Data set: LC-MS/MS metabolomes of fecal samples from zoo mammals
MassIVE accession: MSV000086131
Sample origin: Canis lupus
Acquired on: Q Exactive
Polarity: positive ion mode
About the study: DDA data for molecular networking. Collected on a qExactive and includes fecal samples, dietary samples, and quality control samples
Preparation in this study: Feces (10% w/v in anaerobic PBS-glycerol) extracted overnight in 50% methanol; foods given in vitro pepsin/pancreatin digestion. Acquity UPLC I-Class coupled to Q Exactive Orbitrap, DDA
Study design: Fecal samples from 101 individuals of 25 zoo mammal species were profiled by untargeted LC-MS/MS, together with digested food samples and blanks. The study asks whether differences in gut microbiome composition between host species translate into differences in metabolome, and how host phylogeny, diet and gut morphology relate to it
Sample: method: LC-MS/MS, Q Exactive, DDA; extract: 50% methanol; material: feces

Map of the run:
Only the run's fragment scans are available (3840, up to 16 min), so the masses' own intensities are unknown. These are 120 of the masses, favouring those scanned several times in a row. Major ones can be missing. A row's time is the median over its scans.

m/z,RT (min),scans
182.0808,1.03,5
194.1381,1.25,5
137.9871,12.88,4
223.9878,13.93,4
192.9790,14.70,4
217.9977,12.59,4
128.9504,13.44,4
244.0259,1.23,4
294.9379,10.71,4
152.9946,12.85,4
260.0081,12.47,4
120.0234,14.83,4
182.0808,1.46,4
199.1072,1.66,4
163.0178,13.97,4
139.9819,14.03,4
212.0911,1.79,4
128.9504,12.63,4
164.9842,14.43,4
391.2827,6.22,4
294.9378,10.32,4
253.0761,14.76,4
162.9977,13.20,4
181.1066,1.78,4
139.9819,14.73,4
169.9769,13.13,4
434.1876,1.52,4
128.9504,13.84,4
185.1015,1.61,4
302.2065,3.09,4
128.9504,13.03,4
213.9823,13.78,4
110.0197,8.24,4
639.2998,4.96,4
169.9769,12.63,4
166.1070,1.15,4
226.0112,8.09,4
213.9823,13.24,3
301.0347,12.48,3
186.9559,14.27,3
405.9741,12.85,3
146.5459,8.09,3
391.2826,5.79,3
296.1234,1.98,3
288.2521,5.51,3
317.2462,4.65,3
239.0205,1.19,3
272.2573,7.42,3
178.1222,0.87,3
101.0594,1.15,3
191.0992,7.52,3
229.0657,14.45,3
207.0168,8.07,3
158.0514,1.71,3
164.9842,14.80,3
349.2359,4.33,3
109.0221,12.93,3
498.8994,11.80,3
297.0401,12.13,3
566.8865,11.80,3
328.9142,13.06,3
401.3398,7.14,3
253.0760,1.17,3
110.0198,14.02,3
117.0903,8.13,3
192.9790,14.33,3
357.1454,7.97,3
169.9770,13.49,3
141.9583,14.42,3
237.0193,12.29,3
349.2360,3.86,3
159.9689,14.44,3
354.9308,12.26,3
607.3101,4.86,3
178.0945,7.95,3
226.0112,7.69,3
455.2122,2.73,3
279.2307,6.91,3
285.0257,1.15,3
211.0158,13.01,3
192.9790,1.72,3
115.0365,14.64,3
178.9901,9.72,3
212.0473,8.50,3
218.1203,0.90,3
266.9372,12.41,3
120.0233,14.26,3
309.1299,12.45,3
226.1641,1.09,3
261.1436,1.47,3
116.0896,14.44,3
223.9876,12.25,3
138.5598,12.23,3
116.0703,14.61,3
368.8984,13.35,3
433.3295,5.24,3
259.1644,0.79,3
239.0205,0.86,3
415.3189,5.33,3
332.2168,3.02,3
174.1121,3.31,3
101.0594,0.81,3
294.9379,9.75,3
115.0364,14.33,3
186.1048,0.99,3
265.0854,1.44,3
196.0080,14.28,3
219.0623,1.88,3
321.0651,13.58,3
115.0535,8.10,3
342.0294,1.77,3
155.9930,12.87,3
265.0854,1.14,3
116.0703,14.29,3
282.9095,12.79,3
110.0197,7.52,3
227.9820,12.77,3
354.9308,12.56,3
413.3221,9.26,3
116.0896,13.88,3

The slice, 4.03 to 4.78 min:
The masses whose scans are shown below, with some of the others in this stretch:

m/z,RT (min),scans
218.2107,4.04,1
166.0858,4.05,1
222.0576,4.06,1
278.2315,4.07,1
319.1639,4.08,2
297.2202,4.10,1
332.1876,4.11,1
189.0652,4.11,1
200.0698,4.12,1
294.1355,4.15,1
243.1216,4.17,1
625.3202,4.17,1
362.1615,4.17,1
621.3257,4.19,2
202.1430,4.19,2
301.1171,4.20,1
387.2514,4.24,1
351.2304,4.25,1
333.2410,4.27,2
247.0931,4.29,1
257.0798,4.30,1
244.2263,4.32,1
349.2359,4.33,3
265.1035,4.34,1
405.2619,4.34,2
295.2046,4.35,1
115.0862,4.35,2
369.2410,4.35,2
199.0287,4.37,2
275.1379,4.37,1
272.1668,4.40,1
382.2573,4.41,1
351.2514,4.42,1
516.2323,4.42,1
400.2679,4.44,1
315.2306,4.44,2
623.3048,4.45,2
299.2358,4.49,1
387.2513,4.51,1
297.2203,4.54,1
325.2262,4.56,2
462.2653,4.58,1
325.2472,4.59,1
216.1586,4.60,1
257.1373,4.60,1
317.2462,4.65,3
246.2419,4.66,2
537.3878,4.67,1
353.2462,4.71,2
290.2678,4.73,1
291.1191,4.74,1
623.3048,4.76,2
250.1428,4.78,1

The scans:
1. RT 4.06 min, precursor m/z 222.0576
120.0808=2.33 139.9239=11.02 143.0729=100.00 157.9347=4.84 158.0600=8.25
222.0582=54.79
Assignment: Likely formula C11H11NO2S ([M+H]+, ion C11H12NO2S+).
Peak assignments:
222.0582 C11H12NO2S+ (precursor)
158.0600 C10H8NO+ loss of CH4OS
143.0729 C10H9N+•

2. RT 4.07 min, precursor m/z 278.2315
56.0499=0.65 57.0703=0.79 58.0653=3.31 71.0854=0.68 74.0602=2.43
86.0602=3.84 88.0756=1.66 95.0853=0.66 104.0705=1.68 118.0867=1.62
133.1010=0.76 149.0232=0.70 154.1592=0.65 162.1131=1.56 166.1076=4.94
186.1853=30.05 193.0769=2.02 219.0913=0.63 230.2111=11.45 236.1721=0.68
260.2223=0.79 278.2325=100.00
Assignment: Composition C14H32NO4+; not identified further. Class: Organonitrogen compounds.
Peak assignments:
278.2325 C14H32NO4+ (precursor)
230.2111 C13H28NO2+ loss of CH4O2
186.1853 C11H24NO+ loss of C3H8O3
166.1076 C6H16NO4+
162.1131 C7H16NO3+
118.0867 C5H12NO2+
104.0705 C4H10NO2+
88.0756 C4H10NO+
86.0602 C4H8NO+
74.0602 C3H8NO+
58.0653 C3H8N+

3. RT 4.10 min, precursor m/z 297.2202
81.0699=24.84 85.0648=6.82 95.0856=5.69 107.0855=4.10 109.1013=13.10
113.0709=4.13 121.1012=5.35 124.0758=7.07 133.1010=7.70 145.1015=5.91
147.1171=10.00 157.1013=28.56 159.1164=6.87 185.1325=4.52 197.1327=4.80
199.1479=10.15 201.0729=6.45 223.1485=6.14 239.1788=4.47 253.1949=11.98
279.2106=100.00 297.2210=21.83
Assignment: Composition C21H29O+; not identified further. Class: Steroids and steroid derivatives.
Peak assignments:
297.2210 C21H29O+ (precursor)
279.2106 C21H27+ loss of H2O
253.1949 C19H25+ loss of C2H4O
239.1788 C18H23+ loss of C3H6O
223.1485 C17H19+ loss of C4H10O
199.1479 C15H19+ loss of C6H10O
197.1327 C15H17+
185.1325 C14H17+
159.1164 C12H15+
157.1013 C12H13+
147.1171 C11H15+
145.1015 C11H13+
133.1010 C10H13+
121.1012 C9H13+
109.1013 C8H13+
107.0855 C8H11+
95.0856 C7H11+
85.0648 C5H9O+
81.0699 C6H9+
Possible structures (probability):
CC(=O)C1CCC2C3=CC=C4C=CCCC4(C)C3CCC12C as [M+H]+, p=0.11
CC(=O)C1CCC2=C3CC=C4CC(O)CCC4(C)C3CCC21C as [M+H-H2O]+, p=0.09
CC(=O)C1CCC2C3C=CC4=CCCCC4(C)C3CC(O)C12C as [M+H-H2O]+, p=0.03
not listed, p=0.77

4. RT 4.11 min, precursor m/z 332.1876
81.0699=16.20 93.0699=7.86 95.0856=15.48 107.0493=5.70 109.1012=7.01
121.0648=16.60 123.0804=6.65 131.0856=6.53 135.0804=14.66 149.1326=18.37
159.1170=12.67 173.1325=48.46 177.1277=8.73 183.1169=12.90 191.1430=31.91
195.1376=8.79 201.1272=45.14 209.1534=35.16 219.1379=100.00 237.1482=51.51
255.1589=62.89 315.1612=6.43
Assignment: Composition C16H30NO4S+; not identified further.
Peak assignments:
255.1589 C14H23O4+ loss of C2H7NS
237.1482 C14H21O3+
219.1379 C14H19O2+
209.1534 C13H21O2+
201.1272 C14H17O+
195.1376 C12H19O2+
191.1430 C13H19O+
183.1169 C14H15+
177.1277 C12H17O+
173.1325 C13H17+
159.1170 C12H15+
149.1326 C11H17+
135.0804 C9H11O+
131.0856 C10H11+
123.0804 C8H11O+
121.0648 C8H9O+
109.1012 C8H13+
107.0493 C7H7O+
95.0856 C7H11+
93.0699 C7H9+
81.0699 C6H9+

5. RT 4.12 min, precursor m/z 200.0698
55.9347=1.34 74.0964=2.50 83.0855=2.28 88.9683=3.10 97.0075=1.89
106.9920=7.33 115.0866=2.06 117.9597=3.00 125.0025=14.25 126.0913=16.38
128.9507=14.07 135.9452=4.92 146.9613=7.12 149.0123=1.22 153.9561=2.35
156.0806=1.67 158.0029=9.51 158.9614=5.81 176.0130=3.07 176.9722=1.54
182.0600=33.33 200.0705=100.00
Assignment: Composition C12H10NO2+; not identified further.

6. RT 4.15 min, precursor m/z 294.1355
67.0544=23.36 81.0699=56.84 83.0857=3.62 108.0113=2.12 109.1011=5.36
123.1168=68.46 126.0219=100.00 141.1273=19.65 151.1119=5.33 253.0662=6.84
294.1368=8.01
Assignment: Likely formula C12H23NO5S ([M+H]+, ion C12H24NO5S+).
Peak assignments:
294.1368 C12H24NO5S+ (precursor)
151.1119 C10H15O+
141.1273 C9H17O+
126.0219 C2H8NO3S+
123.1168 C9H15+
109.1011 C8H13+
81.0699 C6H9+
67.0544 C5H7+

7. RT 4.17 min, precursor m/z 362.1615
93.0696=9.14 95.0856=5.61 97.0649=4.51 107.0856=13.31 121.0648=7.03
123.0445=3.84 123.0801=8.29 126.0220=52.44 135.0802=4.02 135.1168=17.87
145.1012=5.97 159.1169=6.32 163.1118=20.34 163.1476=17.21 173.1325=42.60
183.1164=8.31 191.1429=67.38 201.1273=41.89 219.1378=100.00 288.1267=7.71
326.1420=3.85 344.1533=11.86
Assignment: Likely formula C16H27NO6S ([M+H]+, ion C16H28NO6S+).
Peak assignments:
344.1533 C16H26NO5S+ loss of H2O
288.1267 C13H22NO4S+ loss of C3H6O2
219.1378 C14H19O2+
201.1273 C14H17O+
191.1429 C13H19O+
183.1164 C14H15+
173.1325 C13H17+
163.1476 C12H19+
163.1118 C11H15O+
159.1169 C12H15+
145.1012 C11H13+
135.1168 C10H15+
135.0802 C9H11O+
126.0220 C2H8NO3S+
123.0801 C8H11O+
121.0648 C8H9O+
107.0856 C8H11+
97.0649 C6H9O+
95.0856 C7H11+
93.0696 C7H9+

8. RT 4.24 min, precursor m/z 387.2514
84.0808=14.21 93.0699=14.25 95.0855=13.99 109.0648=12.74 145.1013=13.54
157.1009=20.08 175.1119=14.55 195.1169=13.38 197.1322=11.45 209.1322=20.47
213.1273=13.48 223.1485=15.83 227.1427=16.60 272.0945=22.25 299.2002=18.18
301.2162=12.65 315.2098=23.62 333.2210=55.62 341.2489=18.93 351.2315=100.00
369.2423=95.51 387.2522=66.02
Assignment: Precursor loses H2O to 369.2423, 2 H2O to 351.2315, 3 H2O to 333.2210. Fragments with one fitting formula: 157.1009 C12H13+, 145.1013 C11H13+, 109.0648 C7H9O+, 95.0855 C7H11+, 93.0699 C7H9+, 84.0808 C5H10N+. No formula scored well. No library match.

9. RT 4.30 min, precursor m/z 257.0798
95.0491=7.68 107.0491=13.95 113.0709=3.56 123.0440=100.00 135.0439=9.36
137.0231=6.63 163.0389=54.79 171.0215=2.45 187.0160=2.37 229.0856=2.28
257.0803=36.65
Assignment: Neutral formula C15H12O4 ([M+H]+); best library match Dihydrodaidzein, SMILES O=C1c2ccc(O)cc2OCC1c1ccc(O)cc1. Compound class: Phenylpropanoids and polyketides / Isoflavonoids.
Peak assignments:
257.0803 C15H13O4+ (precursor)
229.0856 C14H13O3+ loss of CO
163.0389 C9H7O3+ (piece *C1COc2cc(O)ccc2C1=O)
137.0231 C7H5O3+
135.0439 C8H7O2+
123.0440 C7H7O2+
107.0491 C7H7O+
95.0491 C6H7O+ (piece *c1ccc(O)cc1)

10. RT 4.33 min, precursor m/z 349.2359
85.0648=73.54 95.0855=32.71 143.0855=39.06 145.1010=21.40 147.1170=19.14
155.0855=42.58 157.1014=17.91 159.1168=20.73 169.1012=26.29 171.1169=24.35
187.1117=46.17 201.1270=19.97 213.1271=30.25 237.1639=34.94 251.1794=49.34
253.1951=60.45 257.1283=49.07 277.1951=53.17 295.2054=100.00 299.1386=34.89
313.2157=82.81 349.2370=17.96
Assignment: Likely formula C21H32O4 ([M+H]+, ion C21H33O4+). Class: Steroids and steroid derivatives.
Peak assignments:
349.2370 C21H33O4+ (precursor)
313.2157 C21H29O2+ loss of 2 H2O
295.2054 C21H27O+ loss of 3 H2O
277.1951 C21H25+
253.1951 C19H25+
251.1794 C19H23+
237.1639 C18H21+
201.1270 C14H17O+
187.1117 C13H15O+
171.1169 C13H15+
169.1012 C13H13+
159.1168 C12H15+
157.1014 C12H13+
155.0855 C12H11+
147.1170 C11H15+
145.1010 C11H13+
143.0855 C11H11+
95.0855 C7H11+
85.0648 C5H9O+
Possible structures for C21H32O4 [M+H]+ (probability):
CC(=O)C1CCC2C3C(=O)CC4CC(O)CCC4(C)C3C(O)CC12C, p=0.19
CC(=O)C1CCC2(O)C3CC=C4CC(O)CCC4(C)C3CC(O)C12C, p=0.17
3b,15b,17a-Trihydroxy-pregnenone, CC(=O)C1(O)CC(O)C2C3CC=C4CC(O)CCC4(C)C3CCC21C, p=0.04
not listed, p=0.60

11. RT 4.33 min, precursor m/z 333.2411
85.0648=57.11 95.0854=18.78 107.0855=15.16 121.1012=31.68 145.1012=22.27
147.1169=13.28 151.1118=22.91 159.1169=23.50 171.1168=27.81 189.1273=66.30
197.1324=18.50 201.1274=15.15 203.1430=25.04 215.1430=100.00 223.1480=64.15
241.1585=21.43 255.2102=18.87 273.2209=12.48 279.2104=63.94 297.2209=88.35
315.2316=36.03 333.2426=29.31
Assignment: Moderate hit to Alfaxalone, CC(=O)C1CCC2C3CCC4CC(O)CCC4(C)C3C(=O)CC12C; C21H32O3 as [M+H]+. The formula is firmer than the structure. Compound class: Lipids and lipid-like molecules > Steroids and steroid derivatives.
Peak assignments:
333.2426 C21H33O3+ (precursor)
315.2316 C21H31O2+ loss of H2O
297.2209 C21H29O+ loss of 2 H2O
279.2104 C21H27+ loss of 3 H2O
273.2209 C19H29O+ loss of C2H4O2
255.2102 C19H27+ loss of C2H6O3
215.1430 C15H19O+
171.1168 C13H15+
159.1169 C12H15+
151.1118 C10H15O+
147.1169 C11H15+
145.1012 C11H13+
121.1012 C9H13+
107.0855 C8H11+
95.0854 C7H11+
85.0648 C5H9O+

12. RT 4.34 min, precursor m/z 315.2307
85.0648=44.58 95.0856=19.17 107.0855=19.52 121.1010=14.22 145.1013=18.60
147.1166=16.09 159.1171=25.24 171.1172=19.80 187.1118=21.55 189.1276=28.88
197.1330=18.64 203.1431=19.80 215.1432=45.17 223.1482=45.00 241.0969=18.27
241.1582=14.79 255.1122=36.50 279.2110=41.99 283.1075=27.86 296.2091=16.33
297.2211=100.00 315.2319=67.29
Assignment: Composition C21H31O2+; not identified further. Class: Steroids and steroid derivatives.
Peak assignments:
315.2319 C21H31O2+ (precursor)
297.2211 C21H29O+ loss of H2O
279.2110 C21H27+ loss of 2 H2O
241.1582 C17H21O+ loss of C4H10O
215.1432 C15H19O+
203.1431 C14H19O+
197.1330 C15H17+
189.1276 C13H17O+
187.1118 C13H15O+
171.1172 C13H15+
159.1171 C12H15+
147.1166 C11H15+
145.1013 C11H13+
121.1010 C9H13+
107.0855 C8H11+
95.0856 C7H11+
85.0648 C5H9O+

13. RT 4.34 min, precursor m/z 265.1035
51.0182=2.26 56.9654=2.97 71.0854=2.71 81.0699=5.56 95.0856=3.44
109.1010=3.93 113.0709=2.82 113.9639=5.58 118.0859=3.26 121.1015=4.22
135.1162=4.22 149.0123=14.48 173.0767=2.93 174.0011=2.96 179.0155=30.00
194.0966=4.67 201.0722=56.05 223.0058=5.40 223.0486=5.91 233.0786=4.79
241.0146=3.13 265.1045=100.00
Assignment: Composition C12H18NaO5+; not identified further. A better scan would help confirm this.

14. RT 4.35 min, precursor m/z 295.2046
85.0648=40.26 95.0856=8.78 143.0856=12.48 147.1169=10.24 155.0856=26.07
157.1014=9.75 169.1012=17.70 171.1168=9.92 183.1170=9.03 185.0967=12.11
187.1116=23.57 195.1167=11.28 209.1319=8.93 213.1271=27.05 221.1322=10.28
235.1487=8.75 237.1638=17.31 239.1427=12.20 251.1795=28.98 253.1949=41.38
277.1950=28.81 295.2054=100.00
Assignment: Composition C21H27O+; not identified further. Class: Steroids and steroid derivatives.
Peak assignments:
295.2054 C21H27O+ (precursor)
277.1950 C21H25+ loss of H2O
253.1949 C19H25+ loss of C2H2O
251.1795 C19H23+ loss of C2H4O
239.1427 C17H19O+ loss of C4H8
237.1638 C18H21+ loss of C3H6O
235.1487 C18H19+ loss of C3H8O
221.1322 C17H17+ loss of C4H10O
213.1271 C15H17O+ loss of C6H10
209.1319 C16H17+ loss of C5H10O
195.1167 C15H15+
187.1116 C13H15O+
185.0967 C13H13O+
183.1170 C14H15+
171.1168 C13H15+
169.1012 C13H13+
157.1014 C12H13+
155.0856 C12H11+
147.1169 C11H15+
143.0856 C11H11+
95.0856 C7H11+
85.0648 C5H9O+

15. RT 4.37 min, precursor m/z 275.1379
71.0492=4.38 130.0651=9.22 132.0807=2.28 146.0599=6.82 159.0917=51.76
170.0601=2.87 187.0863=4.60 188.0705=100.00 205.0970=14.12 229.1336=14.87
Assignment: Likely formula C15H18N2O3 ([M+H]+, ion C15H19N2O3+). Class: Carboxylic acids and derivatives.
Peak assignments:
229.1336 C14H17N2O+ loss of CH2O2
205.0970 C11H13N2O2+ loss of C4H6O
188.0705 C11H10NO2+ loss of C4H9NO
187.0863 C11H11N2O+ loss of C4H8O2
159.0917 C10H11N2+
146.0599 C9H8NO+
130.0651 C9H8N+
71.0492 C4H7O+
Possible structures for C15H18N2O3 [M+H]+ (probability):
3-(1H-indol-3-yl)-2-(2-methylpropanamido)propanoic acid, CC(C)C(=O)NC(Cc1c[nH]c2ccccc12)C(=O)O, p=0.07
C4:0 N-Acyl Tryptophan, CCCC(=O)NC(Cc1c[nH]c2ccccc12)C(=O)O (in silico), p=0.05
not listed, p=0.88

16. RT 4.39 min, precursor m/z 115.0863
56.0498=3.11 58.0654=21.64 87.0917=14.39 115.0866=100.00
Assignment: Composition C5H11N2O+; not identified further. Possibly formed in the source.
Peak assignments:
115.0866 C5H11N2O+ (precursor)
87.0917 C4H11N2+ loss of CO
58.0654 C3H8N+ loss of C2H3NO
56.0498 C3H6N+ loss of C2H5NO

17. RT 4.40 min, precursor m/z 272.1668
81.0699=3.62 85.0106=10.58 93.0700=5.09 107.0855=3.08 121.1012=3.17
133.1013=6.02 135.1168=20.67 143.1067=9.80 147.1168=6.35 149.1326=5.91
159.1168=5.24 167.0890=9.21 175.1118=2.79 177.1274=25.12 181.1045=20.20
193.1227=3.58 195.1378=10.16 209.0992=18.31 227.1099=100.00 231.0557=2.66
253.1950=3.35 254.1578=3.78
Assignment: Composition C14H26NO2S+; not identified further.
Peak assignments:
227.1099 C12H19O2S+ loss of C2H7N
209.0992 C12H17OS+
195.1378 C12H19O2+ loss of C2H7NS
181.1045 C11H17S+ loss of C3H9NO2
177.1274 C12H17O+
167.0890 C10H15S+
159.1168 C12H15+
149.1326 C11H17+
147.1168 C11H15+
143.1067 C8H15O2+
135.1168 C10H15+
133.1013 C10H13+
93.0700 C7H9+
85.0106 C4H5S+

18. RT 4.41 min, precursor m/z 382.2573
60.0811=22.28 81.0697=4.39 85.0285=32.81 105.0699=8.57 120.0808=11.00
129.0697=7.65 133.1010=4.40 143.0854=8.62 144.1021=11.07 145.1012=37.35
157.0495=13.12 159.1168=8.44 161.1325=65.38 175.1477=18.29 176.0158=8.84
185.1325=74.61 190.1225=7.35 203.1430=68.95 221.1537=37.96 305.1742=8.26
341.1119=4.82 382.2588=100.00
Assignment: acylcarnitine; CAR 14:3;O; C21H35NO5; [M+H]+.
Peak assignments:
382.2588 C21H36NO5+ (precursor)
305.1742 C18H25O4+
221.1537 C14H21O2+
203.1430 C14H19O+
190.1225 C12H16NO+
185.1325 C14H17+
175.1477 C13H19+
161.1325 C12H17+
159.1168 C12H15+
157.0495 C7H9O4+
145.1012 C11H13+
144.1021 C7H14NO2+
143.0854 C11H11+
133.1010 C10H13+
129.0697 C10H9+
120.0808 C8H10N+
105.0699 C8H9+
85.0285 C4H5O2+
81.0697 C6H9+
60.0811 C3H10N+

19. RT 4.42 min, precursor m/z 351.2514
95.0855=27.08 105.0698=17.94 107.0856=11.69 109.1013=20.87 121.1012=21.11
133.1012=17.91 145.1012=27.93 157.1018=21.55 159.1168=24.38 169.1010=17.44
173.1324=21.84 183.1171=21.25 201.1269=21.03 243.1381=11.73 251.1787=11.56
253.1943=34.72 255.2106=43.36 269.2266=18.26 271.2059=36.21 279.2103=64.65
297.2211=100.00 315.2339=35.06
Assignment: Likely formula C21H34O4 ([M+H]+, ion C21H35O4+).
Peak assignments:
297.2211 C21H29O+ loss of 3 H2O
279.2103 C21H27+
271.2059 C19H27O+
269.2266 C20H29+
255.2106 C19H27+
253.1943 C19H25+
251.1787 C19H23+
183.1171 C14H15+
173.1324 C13H17+
169.1010 C13H13+
159.1168 C12H15+
157.1018 C12H13+
145.1012 C11H13+
133.1012 C10H13+
121.1012 C9H13+
109.1013 C8H13+
107.0856 C8H11+
105.0698 C8H9+
95.0855 C7H11+

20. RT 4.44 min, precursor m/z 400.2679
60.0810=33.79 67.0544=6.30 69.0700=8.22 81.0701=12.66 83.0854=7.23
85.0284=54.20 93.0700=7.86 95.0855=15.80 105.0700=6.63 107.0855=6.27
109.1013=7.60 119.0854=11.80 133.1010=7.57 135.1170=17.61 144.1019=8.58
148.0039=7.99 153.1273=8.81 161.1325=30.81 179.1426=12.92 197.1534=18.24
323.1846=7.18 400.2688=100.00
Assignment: [M+H]+ of CAR 14:2;O2, C21H37NO6 (rule-based lipid annotation).
Peak assignments:
400.2688 C21H38NO6+ (precursor)
323.1846 C18H27O5+
197.1534 C12H21O2+
179.1426 C12H19O+
161.1325 C12H17+
153.1273 C10H17O+
144.1019 C7H14NO2+
135.1170 C10H15+
133.1010 C10H13+
119.0854 C9H11+
109.1013 C8H13+
107.0855 C8H11+
105.0700 C8H9+
95.0855 C7H11+
93.0700 C7H9+
85.0284 C4H5O2+
83.0854 C6H11+
81.0701 C6H9+
69.0700 C5H9+
67.0544 C5H7+
60.0810 C3H10N+

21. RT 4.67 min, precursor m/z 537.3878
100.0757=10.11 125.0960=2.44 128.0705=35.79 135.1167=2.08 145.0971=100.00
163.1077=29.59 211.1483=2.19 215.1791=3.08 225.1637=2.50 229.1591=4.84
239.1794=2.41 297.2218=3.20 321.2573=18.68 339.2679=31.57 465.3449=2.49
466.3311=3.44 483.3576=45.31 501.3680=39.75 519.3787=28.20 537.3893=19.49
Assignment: Level 3: related to the [M+H]+ ion of Ornithine-UDCA, CC(CCC(=O)NC(CCCN)C(=O)O)C1CCC2C3C(O)CC4CC(O)CCC4(C)C3CCC12C, with +CH2O (+30.0106 Da). Ion C30H53N2O6+, neutral C30H52N2O6. The scaffold is a hypothesis.
Peak assignments:
537.3893 C30H53N2O6+ (precursor)
519.3787 C30H51N2O5+ loss of H2O
501.3680 C30H49N2O4+ loss of 2 H2O
483.3576 C30H47N2O3+ loss of 3 H2O
239.1794 C18H23+
229.1591 C16H21O+
225.1637 C17H21+
215.1791 C16H23+
211.1483 C16H19+
163.1077 C6H15N2O3+
145.0971 C6H13N2O2+
135.1167 C10H15+
125.0960 C8H13O+

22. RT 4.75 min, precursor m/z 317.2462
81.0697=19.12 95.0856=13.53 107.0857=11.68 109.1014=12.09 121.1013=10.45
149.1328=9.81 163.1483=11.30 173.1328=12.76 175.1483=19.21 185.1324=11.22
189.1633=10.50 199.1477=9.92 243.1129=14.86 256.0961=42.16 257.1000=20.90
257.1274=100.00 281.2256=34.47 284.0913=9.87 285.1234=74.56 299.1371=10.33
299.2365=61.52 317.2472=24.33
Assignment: Likely formula C21H32O2 ([M+H]+, ion C21H33O2+). Some main peaks are unassigned, so the spectrum may be mixed.

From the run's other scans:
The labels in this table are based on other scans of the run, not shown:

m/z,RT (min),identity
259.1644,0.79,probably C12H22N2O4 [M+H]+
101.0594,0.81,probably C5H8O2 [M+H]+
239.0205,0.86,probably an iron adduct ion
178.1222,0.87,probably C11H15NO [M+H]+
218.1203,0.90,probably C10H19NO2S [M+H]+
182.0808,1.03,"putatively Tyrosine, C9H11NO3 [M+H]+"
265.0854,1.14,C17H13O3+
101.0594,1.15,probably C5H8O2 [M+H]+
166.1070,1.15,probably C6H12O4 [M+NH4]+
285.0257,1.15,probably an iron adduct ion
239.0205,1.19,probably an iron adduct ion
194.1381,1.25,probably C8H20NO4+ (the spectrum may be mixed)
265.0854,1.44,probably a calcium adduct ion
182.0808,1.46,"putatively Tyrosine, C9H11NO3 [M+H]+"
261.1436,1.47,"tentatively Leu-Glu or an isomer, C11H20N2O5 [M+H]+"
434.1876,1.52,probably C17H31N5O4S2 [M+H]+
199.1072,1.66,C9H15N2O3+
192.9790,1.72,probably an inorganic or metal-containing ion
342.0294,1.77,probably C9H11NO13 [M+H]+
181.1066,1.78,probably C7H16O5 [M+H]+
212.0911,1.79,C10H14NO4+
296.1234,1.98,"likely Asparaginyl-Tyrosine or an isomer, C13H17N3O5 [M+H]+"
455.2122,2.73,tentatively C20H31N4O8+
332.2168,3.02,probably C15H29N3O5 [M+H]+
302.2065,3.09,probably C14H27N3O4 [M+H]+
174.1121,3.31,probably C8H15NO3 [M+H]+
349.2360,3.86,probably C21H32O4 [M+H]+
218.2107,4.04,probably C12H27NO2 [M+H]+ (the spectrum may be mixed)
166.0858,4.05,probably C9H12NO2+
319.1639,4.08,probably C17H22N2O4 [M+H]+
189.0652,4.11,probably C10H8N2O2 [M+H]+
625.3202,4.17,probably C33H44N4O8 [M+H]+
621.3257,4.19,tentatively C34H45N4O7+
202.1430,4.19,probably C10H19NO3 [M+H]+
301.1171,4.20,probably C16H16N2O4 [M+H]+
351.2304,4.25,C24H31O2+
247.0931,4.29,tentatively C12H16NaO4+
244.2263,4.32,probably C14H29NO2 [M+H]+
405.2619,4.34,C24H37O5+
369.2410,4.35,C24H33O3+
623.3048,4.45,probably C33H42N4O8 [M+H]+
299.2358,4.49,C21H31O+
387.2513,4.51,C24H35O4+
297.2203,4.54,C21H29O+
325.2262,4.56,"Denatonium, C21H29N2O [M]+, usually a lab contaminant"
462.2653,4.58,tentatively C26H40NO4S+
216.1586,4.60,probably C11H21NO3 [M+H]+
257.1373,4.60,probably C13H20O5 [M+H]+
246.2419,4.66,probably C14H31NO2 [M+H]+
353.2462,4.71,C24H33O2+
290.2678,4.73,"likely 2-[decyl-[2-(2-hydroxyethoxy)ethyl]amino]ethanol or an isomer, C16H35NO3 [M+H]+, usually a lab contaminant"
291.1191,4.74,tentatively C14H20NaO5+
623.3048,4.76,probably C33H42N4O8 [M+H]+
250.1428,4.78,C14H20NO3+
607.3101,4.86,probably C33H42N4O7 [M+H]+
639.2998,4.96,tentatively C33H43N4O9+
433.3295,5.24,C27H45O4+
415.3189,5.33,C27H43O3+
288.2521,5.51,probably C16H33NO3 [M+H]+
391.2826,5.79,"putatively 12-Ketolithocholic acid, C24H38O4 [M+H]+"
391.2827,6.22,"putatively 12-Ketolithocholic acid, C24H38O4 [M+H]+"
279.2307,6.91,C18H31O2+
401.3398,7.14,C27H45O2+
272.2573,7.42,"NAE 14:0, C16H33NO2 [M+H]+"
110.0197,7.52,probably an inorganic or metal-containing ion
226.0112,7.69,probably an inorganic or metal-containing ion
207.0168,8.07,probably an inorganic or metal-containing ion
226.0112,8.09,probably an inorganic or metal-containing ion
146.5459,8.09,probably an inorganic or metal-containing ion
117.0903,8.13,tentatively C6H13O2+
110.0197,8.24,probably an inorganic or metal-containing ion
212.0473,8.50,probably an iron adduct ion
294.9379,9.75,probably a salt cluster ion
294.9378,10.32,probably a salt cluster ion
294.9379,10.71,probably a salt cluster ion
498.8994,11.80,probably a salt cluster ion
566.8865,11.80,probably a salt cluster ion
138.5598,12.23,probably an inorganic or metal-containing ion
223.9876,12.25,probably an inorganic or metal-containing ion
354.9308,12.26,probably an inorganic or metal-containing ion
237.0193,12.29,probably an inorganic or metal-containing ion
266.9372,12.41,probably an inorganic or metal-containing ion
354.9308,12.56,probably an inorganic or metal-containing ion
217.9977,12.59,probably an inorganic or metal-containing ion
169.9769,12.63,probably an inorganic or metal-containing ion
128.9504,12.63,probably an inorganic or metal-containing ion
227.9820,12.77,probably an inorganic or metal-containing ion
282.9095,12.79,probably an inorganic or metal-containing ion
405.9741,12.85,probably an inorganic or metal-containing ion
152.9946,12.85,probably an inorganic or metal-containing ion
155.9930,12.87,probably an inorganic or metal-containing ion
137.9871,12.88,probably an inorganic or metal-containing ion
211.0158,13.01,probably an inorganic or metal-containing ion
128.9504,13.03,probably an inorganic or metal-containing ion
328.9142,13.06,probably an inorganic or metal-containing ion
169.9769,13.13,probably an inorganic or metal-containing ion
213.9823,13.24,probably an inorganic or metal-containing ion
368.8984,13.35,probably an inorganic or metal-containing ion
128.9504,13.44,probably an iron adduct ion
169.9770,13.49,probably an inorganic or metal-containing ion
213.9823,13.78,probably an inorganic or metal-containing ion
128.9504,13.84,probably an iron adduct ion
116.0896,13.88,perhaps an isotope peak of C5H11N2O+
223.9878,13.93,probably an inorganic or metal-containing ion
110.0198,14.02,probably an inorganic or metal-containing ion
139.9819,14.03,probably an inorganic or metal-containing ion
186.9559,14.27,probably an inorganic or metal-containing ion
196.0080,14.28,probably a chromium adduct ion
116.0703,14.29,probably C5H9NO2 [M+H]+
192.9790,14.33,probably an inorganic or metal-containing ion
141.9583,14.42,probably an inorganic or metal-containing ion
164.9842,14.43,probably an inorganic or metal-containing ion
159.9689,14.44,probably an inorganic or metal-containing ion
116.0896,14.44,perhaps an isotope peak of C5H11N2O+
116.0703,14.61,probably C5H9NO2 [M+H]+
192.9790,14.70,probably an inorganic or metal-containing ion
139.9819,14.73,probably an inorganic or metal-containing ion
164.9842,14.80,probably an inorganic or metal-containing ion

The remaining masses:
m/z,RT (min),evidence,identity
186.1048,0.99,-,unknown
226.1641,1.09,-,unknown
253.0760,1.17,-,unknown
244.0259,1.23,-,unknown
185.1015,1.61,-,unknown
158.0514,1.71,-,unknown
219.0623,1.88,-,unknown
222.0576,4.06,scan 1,probably C11H11NO2S [M+H]+
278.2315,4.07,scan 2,C14H32NO4+
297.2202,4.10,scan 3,C21H29O+
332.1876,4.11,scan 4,C16H30NO4S+
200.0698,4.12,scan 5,probably C12H10NO2+
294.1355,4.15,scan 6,probably C12H23NO5S [M+H]+
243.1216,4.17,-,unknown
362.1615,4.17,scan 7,probably C16H27NO6S [M+H]+
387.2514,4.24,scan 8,unknown
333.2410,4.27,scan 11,"tentatively Alfaxalone or an isomer, C21H32O3 [M+H]+"
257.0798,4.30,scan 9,"putatively Dihydrodaidzein, C15H12O4 [M+H]+"
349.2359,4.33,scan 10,probably C21H32O4 [M+H]+
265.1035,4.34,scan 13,probably C12H18NaO5+
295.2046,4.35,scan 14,C21H27O+
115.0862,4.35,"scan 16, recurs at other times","C5H11N2O+ (perhaps background, or a peak's tail)"
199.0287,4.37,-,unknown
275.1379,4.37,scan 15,probably C15H18N2O3 [M+H]+
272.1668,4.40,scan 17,C14H26NO2S+
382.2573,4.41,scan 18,"CAR 14:3;O, C21H35NO5 [M+H]+"
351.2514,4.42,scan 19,probably C21H34O4 [M+H]+
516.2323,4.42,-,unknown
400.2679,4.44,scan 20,"CAR 14:2;O2, C21H37NO6 [M+H]+"
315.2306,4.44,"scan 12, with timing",probably [M+H-2H2O]+ of the molecule that gives 351.2514 (C21H34O4)
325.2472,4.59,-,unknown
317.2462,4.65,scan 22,probably C21H32O2 [M+H]+ (the spectrum may be mixed)
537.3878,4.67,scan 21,probably C30H52N2O6 [M+H]+
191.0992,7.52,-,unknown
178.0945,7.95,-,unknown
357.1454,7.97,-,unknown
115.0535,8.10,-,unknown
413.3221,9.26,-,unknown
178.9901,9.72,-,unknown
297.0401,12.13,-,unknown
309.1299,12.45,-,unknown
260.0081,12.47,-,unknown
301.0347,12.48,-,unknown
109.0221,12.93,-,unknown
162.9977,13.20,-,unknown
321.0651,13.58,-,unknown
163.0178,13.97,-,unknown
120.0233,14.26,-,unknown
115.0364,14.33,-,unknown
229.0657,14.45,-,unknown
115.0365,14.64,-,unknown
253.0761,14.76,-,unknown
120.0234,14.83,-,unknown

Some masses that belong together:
- At 4.42 min, 2 masses probably come from one molecule, C21H34O4: 351.2514 [M+H]+ and 315.2306 [M+H-2H2O]+.